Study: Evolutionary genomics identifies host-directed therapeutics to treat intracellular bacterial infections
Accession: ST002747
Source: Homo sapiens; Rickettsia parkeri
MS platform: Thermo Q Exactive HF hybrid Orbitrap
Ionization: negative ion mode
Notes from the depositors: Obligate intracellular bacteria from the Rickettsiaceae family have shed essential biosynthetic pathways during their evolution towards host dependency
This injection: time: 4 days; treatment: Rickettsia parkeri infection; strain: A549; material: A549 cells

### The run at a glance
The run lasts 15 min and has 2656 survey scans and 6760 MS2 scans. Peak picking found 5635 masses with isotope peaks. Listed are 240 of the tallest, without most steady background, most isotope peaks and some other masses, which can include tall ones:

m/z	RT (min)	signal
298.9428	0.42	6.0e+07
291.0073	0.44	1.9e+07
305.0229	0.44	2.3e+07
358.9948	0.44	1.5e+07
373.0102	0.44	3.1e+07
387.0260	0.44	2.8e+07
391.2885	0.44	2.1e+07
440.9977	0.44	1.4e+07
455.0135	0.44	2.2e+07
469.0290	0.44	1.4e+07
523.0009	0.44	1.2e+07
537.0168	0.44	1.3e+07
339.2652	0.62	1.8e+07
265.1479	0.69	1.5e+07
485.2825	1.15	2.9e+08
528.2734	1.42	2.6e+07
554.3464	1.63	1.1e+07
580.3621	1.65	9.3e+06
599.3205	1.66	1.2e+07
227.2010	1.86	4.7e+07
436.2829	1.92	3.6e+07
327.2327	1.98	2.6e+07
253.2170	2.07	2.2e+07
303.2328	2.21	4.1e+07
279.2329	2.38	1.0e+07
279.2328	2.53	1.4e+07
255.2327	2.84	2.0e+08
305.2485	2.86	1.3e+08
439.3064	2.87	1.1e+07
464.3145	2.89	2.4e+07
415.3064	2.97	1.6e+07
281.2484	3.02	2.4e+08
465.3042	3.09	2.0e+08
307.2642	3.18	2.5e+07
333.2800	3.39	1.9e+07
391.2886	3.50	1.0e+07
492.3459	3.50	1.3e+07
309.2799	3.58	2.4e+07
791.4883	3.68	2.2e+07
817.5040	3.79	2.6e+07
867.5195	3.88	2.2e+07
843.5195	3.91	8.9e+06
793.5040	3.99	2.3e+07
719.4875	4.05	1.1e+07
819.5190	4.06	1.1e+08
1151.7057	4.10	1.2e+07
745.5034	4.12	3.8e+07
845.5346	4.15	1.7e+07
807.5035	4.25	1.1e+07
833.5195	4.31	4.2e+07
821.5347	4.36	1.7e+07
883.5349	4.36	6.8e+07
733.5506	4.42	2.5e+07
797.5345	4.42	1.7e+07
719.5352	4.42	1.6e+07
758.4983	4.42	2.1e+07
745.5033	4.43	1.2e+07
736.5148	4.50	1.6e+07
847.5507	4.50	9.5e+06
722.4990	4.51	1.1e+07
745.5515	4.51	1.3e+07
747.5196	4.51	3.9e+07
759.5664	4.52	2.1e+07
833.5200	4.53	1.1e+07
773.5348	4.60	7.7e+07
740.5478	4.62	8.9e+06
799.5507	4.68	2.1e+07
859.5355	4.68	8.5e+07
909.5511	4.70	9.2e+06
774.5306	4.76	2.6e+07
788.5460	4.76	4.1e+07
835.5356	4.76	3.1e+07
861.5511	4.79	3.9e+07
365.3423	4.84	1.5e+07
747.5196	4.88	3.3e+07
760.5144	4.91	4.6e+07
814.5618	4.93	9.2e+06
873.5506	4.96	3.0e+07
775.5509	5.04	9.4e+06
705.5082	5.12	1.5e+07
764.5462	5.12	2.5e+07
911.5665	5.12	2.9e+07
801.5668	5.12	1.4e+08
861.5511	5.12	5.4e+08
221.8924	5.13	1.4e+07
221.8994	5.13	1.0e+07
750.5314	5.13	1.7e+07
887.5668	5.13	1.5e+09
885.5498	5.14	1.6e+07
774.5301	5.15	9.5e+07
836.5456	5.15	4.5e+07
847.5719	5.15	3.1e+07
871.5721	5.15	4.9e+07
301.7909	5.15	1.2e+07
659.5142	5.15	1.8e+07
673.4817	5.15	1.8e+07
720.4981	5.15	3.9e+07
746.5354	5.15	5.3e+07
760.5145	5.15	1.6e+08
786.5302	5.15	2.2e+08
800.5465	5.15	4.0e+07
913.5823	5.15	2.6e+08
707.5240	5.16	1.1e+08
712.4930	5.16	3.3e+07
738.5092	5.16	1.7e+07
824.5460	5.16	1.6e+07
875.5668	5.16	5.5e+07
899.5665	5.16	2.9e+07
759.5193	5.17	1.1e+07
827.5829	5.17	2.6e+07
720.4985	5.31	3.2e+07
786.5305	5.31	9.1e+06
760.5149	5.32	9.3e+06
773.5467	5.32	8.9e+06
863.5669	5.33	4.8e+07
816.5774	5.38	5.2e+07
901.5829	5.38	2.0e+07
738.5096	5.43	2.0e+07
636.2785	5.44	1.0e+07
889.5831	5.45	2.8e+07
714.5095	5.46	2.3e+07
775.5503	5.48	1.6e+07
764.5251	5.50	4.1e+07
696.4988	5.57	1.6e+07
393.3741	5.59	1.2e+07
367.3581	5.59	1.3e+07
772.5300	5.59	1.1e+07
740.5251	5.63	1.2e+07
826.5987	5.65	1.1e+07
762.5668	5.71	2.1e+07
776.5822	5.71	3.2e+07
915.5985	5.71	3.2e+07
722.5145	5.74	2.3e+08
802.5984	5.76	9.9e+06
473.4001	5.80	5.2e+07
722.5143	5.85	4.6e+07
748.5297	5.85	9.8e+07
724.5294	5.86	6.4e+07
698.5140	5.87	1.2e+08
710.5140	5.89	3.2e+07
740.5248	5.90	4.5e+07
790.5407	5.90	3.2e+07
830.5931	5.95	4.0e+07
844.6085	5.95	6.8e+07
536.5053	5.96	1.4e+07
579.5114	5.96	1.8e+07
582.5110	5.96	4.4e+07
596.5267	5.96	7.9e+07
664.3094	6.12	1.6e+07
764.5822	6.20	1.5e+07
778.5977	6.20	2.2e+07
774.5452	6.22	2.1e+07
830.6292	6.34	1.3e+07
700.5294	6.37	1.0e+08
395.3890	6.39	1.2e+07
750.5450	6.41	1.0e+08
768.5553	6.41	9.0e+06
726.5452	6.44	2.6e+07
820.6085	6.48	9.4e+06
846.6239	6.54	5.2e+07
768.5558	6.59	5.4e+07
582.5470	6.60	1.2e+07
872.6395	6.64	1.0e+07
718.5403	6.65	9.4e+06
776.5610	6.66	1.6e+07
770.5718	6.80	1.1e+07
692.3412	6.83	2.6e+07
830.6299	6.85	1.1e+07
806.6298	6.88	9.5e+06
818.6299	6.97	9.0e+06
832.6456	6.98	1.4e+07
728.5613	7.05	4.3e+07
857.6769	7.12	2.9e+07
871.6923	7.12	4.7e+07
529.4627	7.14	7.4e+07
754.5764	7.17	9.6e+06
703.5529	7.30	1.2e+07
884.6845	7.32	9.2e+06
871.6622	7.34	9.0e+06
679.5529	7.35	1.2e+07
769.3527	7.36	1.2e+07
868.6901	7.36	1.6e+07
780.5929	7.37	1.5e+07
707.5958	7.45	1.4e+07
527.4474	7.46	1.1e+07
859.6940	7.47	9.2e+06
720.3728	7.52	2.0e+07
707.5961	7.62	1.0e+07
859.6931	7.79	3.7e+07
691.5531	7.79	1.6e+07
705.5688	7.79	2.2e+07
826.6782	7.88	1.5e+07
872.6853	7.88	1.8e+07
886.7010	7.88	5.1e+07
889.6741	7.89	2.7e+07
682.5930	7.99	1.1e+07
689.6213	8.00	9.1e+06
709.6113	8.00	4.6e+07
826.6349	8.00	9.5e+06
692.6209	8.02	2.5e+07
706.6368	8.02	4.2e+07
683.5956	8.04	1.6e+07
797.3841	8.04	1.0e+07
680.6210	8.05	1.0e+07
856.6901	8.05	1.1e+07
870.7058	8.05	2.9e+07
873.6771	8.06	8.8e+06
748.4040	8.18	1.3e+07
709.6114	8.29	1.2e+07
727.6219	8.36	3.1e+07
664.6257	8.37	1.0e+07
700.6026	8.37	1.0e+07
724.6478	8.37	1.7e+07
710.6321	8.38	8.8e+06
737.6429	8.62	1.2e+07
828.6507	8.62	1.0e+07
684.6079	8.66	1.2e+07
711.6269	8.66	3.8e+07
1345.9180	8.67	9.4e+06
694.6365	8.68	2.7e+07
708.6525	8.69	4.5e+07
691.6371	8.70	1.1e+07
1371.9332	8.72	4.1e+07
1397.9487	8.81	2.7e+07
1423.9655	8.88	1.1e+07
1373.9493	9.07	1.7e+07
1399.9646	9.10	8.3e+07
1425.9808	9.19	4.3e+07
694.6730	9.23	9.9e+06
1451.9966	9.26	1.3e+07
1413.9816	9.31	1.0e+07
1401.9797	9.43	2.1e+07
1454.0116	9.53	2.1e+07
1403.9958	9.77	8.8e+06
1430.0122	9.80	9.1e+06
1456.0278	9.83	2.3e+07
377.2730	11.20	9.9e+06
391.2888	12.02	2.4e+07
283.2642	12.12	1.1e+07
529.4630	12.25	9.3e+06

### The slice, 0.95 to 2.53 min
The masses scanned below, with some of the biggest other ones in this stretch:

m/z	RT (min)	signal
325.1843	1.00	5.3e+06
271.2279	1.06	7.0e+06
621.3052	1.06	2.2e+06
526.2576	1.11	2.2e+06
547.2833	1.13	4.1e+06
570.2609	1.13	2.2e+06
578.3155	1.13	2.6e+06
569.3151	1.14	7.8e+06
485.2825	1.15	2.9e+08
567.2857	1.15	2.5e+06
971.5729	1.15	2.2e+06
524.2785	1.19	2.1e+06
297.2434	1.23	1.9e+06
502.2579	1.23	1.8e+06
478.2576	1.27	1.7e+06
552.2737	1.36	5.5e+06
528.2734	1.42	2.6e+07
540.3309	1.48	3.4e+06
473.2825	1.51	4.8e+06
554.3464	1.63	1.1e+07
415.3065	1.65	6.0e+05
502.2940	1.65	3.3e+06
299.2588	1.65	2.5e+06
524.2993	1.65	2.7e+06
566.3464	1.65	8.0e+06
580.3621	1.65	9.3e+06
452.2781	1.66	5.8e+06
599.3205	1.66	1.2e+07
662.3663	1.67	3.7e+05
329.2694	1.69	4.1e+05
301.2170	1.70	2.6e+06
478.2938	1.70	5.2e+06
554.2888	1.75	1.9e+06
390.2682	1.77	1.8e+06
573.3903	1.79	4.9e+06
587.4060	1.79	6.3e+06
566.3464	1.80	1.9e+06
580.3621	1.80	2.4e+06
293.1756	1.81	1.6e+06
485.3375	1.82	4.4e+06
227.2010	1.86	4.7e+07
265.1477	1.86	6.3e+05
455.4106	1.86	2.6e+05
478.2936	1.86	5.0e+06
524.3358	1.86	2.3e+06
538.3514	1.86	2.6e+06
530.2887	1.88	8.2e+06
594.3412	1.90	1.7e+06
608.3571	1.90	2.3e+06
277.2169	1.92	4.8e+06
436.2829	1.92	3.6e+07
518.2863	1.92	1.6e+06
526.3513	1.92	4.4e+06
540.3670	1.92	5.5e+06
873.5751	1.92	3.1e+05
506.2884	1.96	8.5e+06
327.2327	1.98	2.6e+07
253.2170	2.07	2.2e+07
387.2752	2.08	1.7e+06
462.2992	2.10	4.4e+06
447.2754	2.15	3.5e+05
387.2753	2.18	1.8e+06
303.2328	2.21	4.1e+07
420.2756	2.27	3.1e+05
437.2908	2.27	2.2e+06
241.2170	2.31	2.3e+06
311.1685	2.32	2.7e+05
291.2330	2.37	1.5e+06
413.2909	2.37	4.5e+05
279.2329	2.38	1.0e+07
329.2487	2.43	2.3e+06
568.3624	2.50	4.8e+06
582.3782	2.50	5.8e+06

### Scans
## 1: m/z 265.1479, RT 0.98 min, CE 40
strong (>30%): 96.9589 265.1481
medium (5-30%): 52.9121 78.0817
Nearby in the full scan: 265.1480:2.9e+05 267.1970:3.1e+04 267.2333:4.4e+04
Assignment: Best ion formula, uncertain: C12H25O4S-.

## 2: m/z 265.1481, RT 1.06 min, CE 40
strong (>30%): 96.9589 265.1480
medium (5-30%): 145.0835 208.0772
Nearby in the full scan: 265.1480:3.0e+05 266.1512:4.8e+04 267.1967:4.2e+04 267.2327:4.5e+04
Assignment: Best ion formula, uncertain: C12H25O4S-.
Peak formulas, by exact mass: 265.1480 C12H25O4S- (precursor); 96.9589 HO4S-

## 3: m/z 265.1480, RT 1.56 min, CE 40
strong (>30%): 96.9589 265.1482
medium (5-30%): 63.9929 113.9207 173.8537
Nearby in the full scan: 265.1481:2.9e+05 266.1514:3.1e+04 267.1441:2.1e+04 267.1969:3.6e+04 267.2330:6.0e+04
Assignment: Best ion formula, uncertain: C12H25O4S-.

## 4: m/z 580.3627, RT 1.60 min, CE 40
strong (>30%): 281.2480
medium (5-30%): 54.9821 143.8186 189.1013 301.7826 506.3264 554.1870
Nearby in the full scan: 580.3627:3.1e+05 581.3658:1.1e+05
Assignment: Likely the lipid LPC 18:1 (C26H52NO7P, [M+CH3COO]-). This scan alone may not settle the call.
Peak formulas, by exact mass: 281.2480 C18H33O2-

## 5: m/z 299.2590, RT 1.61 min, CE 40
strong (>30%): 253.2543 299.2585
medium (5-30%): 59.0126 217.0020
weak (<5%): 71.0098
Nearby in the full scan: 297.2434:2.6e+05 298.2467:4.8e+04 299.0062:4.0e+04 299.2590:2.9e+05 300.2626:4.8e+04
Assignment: Ion formula C18H35O3-; adduct and structure open.

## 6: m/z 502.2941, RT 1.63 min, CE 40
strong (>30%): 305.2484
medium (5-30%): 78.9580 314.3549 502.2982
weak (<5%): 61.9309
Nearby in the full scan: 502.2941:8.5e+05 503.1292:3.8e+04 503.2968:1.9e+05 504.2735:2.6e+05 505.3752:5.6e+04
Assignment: C25H45NO7P-; most likely C25H46NO7P as [M-H]-. No structure assigned. Likely class: Glycerophospholipids.
Peak formulas, by exact mass: 502.2982 C25H45NO7P- (precursor); 305.2484 C20H33O2-; 78.9580 O3P-

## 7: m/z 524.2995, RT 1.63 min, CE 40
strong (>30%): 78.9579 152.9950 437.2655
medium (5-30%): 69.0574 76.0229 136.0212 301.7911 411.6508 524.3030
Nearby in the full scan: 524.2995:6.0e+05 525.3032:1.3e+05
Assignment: A weak lead: LPS 18:0, C24H48NO9P, [M-H]-. This scan alone may not settle the call.
Peak formulas, by exact mass: 524.3030 C24H47NO9P- (precursor); 437.2655 C21H42O7P- (C3H5NO2 lost); 152.9950 C3H6O5P-

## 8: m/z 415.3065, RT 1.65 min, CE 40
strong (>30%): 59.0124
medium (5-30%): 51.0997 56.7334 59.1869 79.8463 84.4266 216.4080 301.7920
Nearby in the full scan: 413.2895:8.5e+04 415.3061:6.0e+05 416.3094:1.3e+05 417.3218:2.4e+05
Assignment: Best ion formula, uncertain: C23H43O6-. This scan alone may not settle the call. Much of the strong signal is not assigned to this ion.

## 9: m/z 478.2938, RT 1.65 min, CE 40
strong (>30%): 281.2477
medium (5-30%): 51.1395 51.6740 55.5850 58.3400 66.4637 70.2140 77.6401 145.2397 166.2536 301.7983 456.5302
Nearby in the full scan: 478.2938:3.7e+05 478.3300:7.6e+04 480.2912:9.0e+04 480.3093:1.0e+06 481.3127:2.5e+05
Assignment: Likely the lipid LPE 18:1 (C23H46NO7P, [M-H]-).
Peak formulas, by exact mass: 281.2477 C18H33O2-

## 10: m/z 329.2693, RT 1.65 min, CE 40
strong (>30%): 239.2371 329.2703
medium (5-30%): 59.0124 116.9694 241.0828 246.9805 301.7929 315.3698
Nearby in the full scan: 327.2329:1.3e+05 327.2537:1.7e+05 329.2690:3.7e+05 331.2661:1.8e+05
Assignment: Best ion formula, uncertain: C19H37O4-. This scan alone may not settle the call.

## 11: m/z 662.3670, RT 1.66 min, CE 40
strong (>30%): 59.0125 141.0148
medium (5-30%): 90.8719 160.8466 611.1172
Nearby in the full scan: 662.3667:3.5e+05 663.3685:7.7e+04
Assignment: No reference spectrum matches. Formula candidates: C34H52N3O10-, score 0.19.

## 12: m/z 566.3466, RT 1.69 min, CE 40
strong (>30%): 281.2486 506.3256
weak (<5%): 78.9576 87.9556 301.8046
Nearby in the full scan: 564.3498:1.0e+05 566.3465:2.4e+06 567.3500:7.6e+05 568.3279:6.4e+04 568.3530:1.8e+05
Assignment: Elutes with scan 4, and the two masses fit one molecule, C26H52NO7P, as [M+CH3COO]- there and [M+HCOO]- here. Lipid: LPC 18:1 (C26H52NO7P, [M+HCOO]-).
Peak formulas, by exact mass: 506.3256 C25H49NO7P- (C2H4O2 lost); 281.2486 C18H33O2-

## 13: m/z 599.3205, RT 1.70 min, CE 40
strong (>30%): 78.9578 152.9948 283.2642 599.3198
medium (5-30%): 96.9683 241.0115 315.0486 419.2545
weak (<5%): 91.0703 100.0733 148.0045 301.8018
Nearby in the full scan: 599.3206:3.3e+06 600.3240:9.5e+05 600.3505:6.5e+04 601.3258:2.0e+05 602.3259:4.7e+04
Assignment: Lipid: LPI 18:0 (C27H53O12P, [M-H]-).
Peak formulas, by exact mass: 599.3198 C27H52O12P- (precursor); 315.0486 C9H16O10P-; 283.2642 C18H35O2-; 241.0115 C6H10O8P-; 152.9948 C3H6O5P-

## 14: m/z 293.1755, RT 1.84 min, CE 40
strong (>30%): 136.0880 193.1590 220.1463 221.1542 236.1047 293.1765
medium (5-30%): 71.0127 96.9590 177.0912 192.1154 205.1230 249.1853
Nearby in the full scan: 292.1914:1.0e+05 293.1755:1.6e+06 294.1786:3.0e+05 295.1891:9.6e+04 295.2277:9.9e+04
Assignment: Level 4: C17H25O4-.
Peak formulas, by exact mass: 293.1765 C17H25O4- (precursor); 249.1853 C16H25O2- (CO2 lost); 236.1047 C13H16O4-•; 221.1542 C14H21O2- (C3H4O2 lost); 220.1463 C14H20O2-•; 205.1230 C13H17O2- (C4H8O2 lost); 193.1590 C13H21O-; 192.1154 C12H16O2-•; 177.0912 C11H13O2-

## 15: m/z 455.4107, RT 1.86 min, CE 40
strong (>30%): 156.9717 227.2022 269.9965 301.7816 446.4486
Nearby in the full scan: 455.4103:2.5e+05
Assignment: Best ion formula, uncertain: C28H55O4-. Much of the strong signal is not assigned to this ion.

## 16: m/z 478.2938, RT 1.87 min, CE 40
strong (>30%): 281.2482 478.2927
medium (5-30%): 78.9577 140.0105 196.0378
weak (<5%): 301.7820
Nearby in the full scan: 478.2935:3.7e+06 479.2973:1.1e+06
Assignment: LPE 18:1, C23H46NO7P, [M-H]-; lysophosphatidylethanolamine by its class-specific fragments. Double-bond position and branching are not determined.
Peak formulas, by exact mass: 478.2927 C23H45NO7P- (precursor); 281.2482 C18H33O2-; 196.0378 C5H11NO5P-

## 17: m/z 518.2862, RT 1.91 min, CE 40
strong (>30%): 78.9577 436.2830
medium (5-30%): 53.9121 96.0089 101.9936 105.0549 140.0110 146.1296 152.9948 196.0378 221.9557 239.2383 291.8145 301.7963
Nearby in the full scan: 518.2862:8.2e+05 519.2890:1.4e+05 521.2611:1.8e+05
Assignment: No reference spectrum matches. No formula scored well.

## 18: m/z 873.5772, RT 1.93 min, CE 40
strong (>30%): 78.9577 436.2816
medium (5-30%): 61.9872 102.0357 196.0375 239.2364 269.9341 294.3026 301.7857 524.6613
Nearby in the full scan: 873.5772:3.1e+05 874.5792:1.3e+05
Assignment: Ion formula C42H87N2O12P2-; adduct and structure open.
Peak formulas, by exact mass: 436.2816 C21H43NO6P-; 269.9341 C5H4O9P2-•; 196.0375 C5H11NO5P-; 102.0357 C7H4N-

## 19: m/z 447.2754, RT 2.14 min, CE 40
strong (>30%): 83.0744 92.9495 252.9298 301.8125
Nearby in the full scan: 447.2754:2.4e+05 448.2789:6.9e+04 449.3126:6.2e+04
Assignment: Best ion formula, uncertain: C26H39O6-. Much of the strong signal is not assigned to this ion.

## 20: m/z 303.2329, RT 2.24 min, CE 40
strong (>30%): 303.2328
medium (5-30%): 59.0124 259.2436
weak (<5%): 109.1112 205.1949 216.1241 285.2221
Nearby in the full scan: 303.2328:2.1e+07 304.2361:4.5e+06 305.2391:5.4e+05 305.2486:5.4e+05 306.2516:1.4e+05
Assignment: C20H31O2-; most likely C20H32O2 as [M-H]-. No structure assigned. Likely class: Fatty Acyls.
Peak formulas, by exact mass: 303.2328 C20H31O2- (precursor); 285.2221 C20H29O- (H2O lost); 259.2436 C19H31- (CO2 lost); 205.1949 C15H25- (C5H6O2 lost)

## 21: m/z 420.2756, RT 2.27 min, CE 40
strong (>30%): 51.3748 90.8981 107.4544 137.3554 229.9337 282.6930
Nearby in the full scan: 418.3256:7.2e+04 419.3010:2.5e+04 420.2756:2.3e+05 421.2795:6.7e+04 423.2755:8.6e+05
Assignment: Best ion formula, uncertain: C24H38NO5-. Much of the strong signal is not assigned to this ion.

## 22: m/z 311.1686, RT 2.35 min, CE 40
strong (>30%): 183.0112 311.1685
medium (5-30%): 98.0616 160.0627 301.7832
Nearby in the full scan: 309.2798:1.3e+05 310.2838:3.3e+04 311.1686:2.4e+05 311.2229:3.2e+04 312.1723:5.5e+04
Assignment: Best ion formula, uncertain: C17H27O3S-.
Possible structures for C17H28O3S [M-H]- (probability): 0.25 C11-LAS, CCCCCCC(CCCC)c1ccc(S(=O)(=O)O)cc1; 0.04 4-undecan-3-ylbenzenesulfonic acid, CCCCCCCCC(CC)c1ccc(S(=O)(=O)O)cc1; 0.71 other
Peak formulas, by exact mass: 311.1685 C17H27O3S- (precursor); 183.0112 C8H7O3S-

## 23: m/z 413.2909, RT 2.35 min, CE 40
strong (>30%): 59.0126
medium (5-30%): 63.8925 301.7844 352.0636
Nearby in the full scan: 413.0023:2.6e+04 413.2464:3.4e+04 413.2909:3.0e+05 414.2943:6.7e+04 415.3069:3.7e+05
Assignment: Best ion formula, uncertain: C23H41O6-.

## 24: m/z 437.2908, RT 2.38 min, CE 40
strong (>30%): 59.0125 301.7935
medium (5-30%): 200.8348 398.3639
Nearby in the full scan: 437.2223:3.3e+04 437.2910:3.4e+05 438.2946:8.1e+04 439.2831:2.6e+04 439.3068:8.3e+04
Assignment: Best ion formula, uncertain: C23H42NaO6-. Another ion of the same compound would help confirm this. Much of the strong signal is not assigned to this ion.

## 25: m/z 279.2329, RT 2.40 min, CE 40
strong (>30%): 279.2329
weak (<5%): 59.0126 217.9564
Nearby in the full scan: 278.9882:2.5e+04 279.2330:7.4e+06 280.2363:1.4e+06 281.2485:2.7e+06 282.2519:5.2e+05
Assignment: Ion formula C18H31O2-; adduct and structure open. This scan alone may not settle the call.

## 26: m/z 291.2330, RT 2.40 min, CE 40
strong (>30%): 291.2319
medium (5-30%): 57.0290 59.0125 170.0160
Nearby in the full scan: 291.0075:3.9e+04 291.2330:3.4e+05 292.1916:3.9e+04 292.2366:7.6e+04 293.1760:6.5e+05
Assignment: Best ion formula, uncertain: C19H31O2-.

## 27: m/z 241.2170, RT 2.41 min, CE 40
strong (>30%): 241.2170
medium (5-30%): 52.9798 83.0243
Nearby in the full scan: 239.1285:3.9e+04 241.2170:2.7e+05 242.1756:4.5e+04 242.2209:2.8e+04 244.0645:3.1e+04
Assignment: Best ion formula, uncertain: C15H29O2-. This scan alone may not settle the call.

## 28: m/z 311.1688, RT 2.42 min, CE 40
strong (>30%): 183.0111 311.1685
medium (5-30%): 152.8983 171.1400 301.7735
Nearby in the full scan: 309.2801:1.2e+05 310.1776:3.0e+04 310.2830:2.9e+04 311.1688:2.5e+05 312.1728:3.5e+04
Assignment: Best ion formula, uncertain: C17H27O3S-.
Possible structures for C17H28O3S [M-H]- (probability): 0.21 C11-LAS, CCCCCCC(CCCC)c1ccc(S(=O)(=O)O)cc1; 0.05 4-undecan-3-ylbenzenesulfonic acid, CCCCCCCCC(CC)c1ccc(S(=O)(=O)O)cc1; 0.03 4-undecylbenzenesulfonic acid, CCCCCCCCCCCc1ccc(S(=O)(=O)O)cc1; 0.71 other
Peak formulas, by exact mass: 311.1685 C17H27O3S- (precursor); 183.0111 C8H7O3S-

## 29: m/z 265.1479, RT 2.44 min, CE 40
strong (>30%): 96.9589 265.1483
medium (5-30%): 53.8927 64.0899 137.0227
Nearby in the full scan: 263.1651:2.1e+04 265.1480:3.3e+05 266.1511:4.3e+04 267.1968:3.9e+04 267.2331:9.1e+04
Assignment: Best ion formula, uncertain: C12H25O4S-.

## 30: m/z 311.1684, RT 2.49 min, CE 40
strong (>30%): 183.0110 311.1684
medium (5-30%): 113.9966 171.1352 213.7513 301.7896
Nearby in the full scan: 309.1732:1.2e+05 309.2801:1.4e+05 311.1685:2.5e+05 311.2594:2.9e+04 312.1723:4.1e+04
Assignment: Best ion formula, uncertain: C17H27O3S-. This scan alone may not settle the call.

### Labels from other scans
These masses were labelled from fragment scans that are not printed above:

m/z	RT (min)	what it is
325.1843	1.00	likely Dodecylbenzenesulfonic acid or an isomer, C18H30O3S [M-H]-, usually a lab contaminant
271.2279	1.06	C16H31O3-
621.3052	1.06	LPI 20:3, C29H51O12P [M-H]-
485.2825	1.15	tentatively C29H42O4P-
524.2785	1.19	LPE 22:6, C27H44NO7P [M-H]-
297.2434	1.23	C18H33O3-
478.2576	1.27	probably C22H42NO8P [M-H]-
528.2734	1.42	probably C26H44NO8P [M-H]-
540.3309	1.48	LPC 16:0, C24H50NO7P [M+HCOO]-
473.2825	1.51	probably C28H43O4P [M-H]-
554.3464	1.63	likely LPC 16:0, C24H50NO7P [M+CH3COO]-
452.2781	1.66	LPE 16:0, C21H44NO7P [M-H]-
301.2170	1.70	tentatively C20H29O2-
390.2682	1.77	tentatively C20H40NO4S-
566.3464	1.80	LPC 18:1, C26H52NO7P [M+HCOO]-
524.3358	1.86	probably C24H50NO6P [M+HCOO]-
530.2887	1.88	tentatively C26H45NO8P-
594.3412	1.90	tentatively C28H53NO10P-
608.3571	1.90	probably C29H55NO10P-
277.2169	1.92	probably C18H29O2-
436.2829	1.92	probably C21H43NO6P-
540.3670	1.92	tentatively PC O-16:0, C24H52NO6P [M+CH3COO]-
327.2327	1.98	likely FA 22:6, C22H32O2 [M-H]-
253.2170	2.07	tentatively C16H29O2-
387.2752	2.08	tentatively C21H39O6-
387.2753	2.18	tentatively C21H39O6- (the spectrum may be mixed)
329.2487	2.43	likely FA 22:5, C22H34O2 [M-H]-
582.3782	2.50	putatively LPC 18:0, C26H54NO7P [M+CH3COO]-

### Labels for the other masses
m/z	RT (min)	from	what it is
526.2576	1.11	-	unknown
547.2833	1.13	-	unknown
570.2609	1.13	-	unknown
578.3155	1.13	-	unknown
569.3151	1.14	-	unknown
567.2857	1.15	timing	probably [M-H+CH3COONa]- of the molecule that gives 485.2825 (tentatively C29H43O4P)
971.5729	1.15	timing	probably [2M-H]- of the molecule that gives 485.2825 (tentatively C29H43O4P)
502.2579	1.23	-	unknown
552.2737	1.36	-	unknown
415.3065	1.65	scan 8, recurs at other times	tentatively C23H43O6- (the spectrum may be mixed) (perhaps background, or a peak's tail)
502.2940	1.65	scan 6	probably C25H46NO7P [M-H]-
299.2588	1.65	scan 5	probably C18H35O3-
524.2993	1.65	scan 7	tentatively LPS 18:0, C24H48NO9P [M-H]-
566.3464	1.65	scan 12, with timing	probably [M+HCOO]- of the molecule that gives 580.3621 (likely LPC 18:1)
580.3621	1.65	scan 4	likely LPC 18:1, C26H52NO7P [M+CH3COO]-
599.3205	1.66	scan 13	LPI 18:0, C27H53O12P [M-H]-
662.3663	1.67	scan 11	unknown
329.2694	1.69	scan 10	tentatively C19H37O4-
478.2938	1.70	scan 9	likely LPE 18:1, C23H46NO7P [M-H]-
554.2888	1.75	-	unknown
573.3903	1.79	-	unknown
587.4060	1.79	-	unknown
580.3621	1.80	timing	probably [M+CH3COO]- of the molecule that gives 566.3464 (LPC 18:1)
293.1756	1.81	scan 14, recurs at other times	C17H25O4- (perhaps background, or a peak's tail)
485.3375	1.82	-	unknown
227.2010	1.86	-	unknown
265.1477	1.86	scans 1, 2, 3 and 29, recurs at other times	tentatively C12H25O4S- (perhaps background, or a peak's tail)
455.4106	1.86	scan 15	tentatively C28H55O4- (the spectrum may be mixed)
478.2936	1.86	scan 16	LPE 18:1, C23H46NO7P [M-H]-
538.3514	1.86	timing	probably [M+CH3COO]- of the molecule that gives 524.3358 (C24H50NO6P)
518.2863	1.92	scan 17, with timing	probably [M-H+CH3COONa]- of the molecule that gives 436.2829 (C21H44NO6P)
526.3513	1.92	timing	probably [M+HCOO]- of the molecule that gives 540.3670 (tentatively PC O-16:0)
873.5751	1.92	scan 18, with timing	probably [2M-H]- of the molecule that gives 436.2829 (C21H44NO6P)
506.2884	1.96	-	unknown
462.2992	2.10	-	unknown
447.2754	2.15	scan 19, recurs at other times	tentatively C26H39O6- (the spectrum may be mixed) (perhaps background, or a peak's tail)
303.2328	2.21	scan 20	probably C20H32O2 [M-H]-
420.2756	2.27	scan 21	tentatively C24H38NO5- (the spectrum may be mixed)
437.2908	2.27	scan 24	tentatively C23H42NaO6- (the spectrum may be mixed)
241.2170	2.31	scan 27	tentatively C15H29O2-
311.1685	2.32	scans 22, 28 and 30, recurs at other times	tentatively C17H27O3S- (perhaps background, or a peak's tail)
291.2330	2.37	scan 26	tentatively C19H31O2-
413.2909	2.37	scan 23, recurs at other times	tentatively C23H41O6- (perhaps background, or a peak's tail)
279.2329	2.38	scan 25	probably C18H31O2-
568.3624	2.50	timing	probably [M+HCOO]- of the molecule that gives 582.3782 (putatively LPC 18:0)

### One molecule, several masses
- At 1.15 min, 3 masses probably come from one molecule, C29H43O4P: 485.2825 [M-H]-, 567.2857 [M-H+CH3COONa]- and 971.5729 [2M-H]-.
- At 1.65 min, 2 masses probably come from one molecule, likely LPC 18:1 (C26H52NO7P): 580.3621 [M+CH3COO]- and 566.3464 [M+HCOO]-.
- At 1.80 min, 2 masses probably come from one molecule, LPC 18:1 (C26H52NO7P): 566.3464 [M+HCOO]- and 580.3621 [M+CH3COO]-.
- At 1.86 min, 2 masses probably come from one molecule, C24H50NO6P: 524.3358 [M+HCOO]- and 538.3514 [M+CH3COO]-.
- At 1.92 min, 2 masses probably come from one molecule, tentatively PC O-16:0 (C24H52NO6P): 540.3670 [M+CH3COO]- and 526.3513 [M+HCOO]-.
- At 1.92 min, 3 masses probably come from one molecule, C21H44NO6P: 436.2829 [M-H]-, 518.2863 [M-H+CH3COONa]- and 873.5751 [2M-H]-.
- At 2.50 min, 2 masses probably come from one molecule, putatively LPC 18:0 (C26H54NO7P): 582.3782 [M+CH3COO]- and 568.3624 [M+HCOO]-.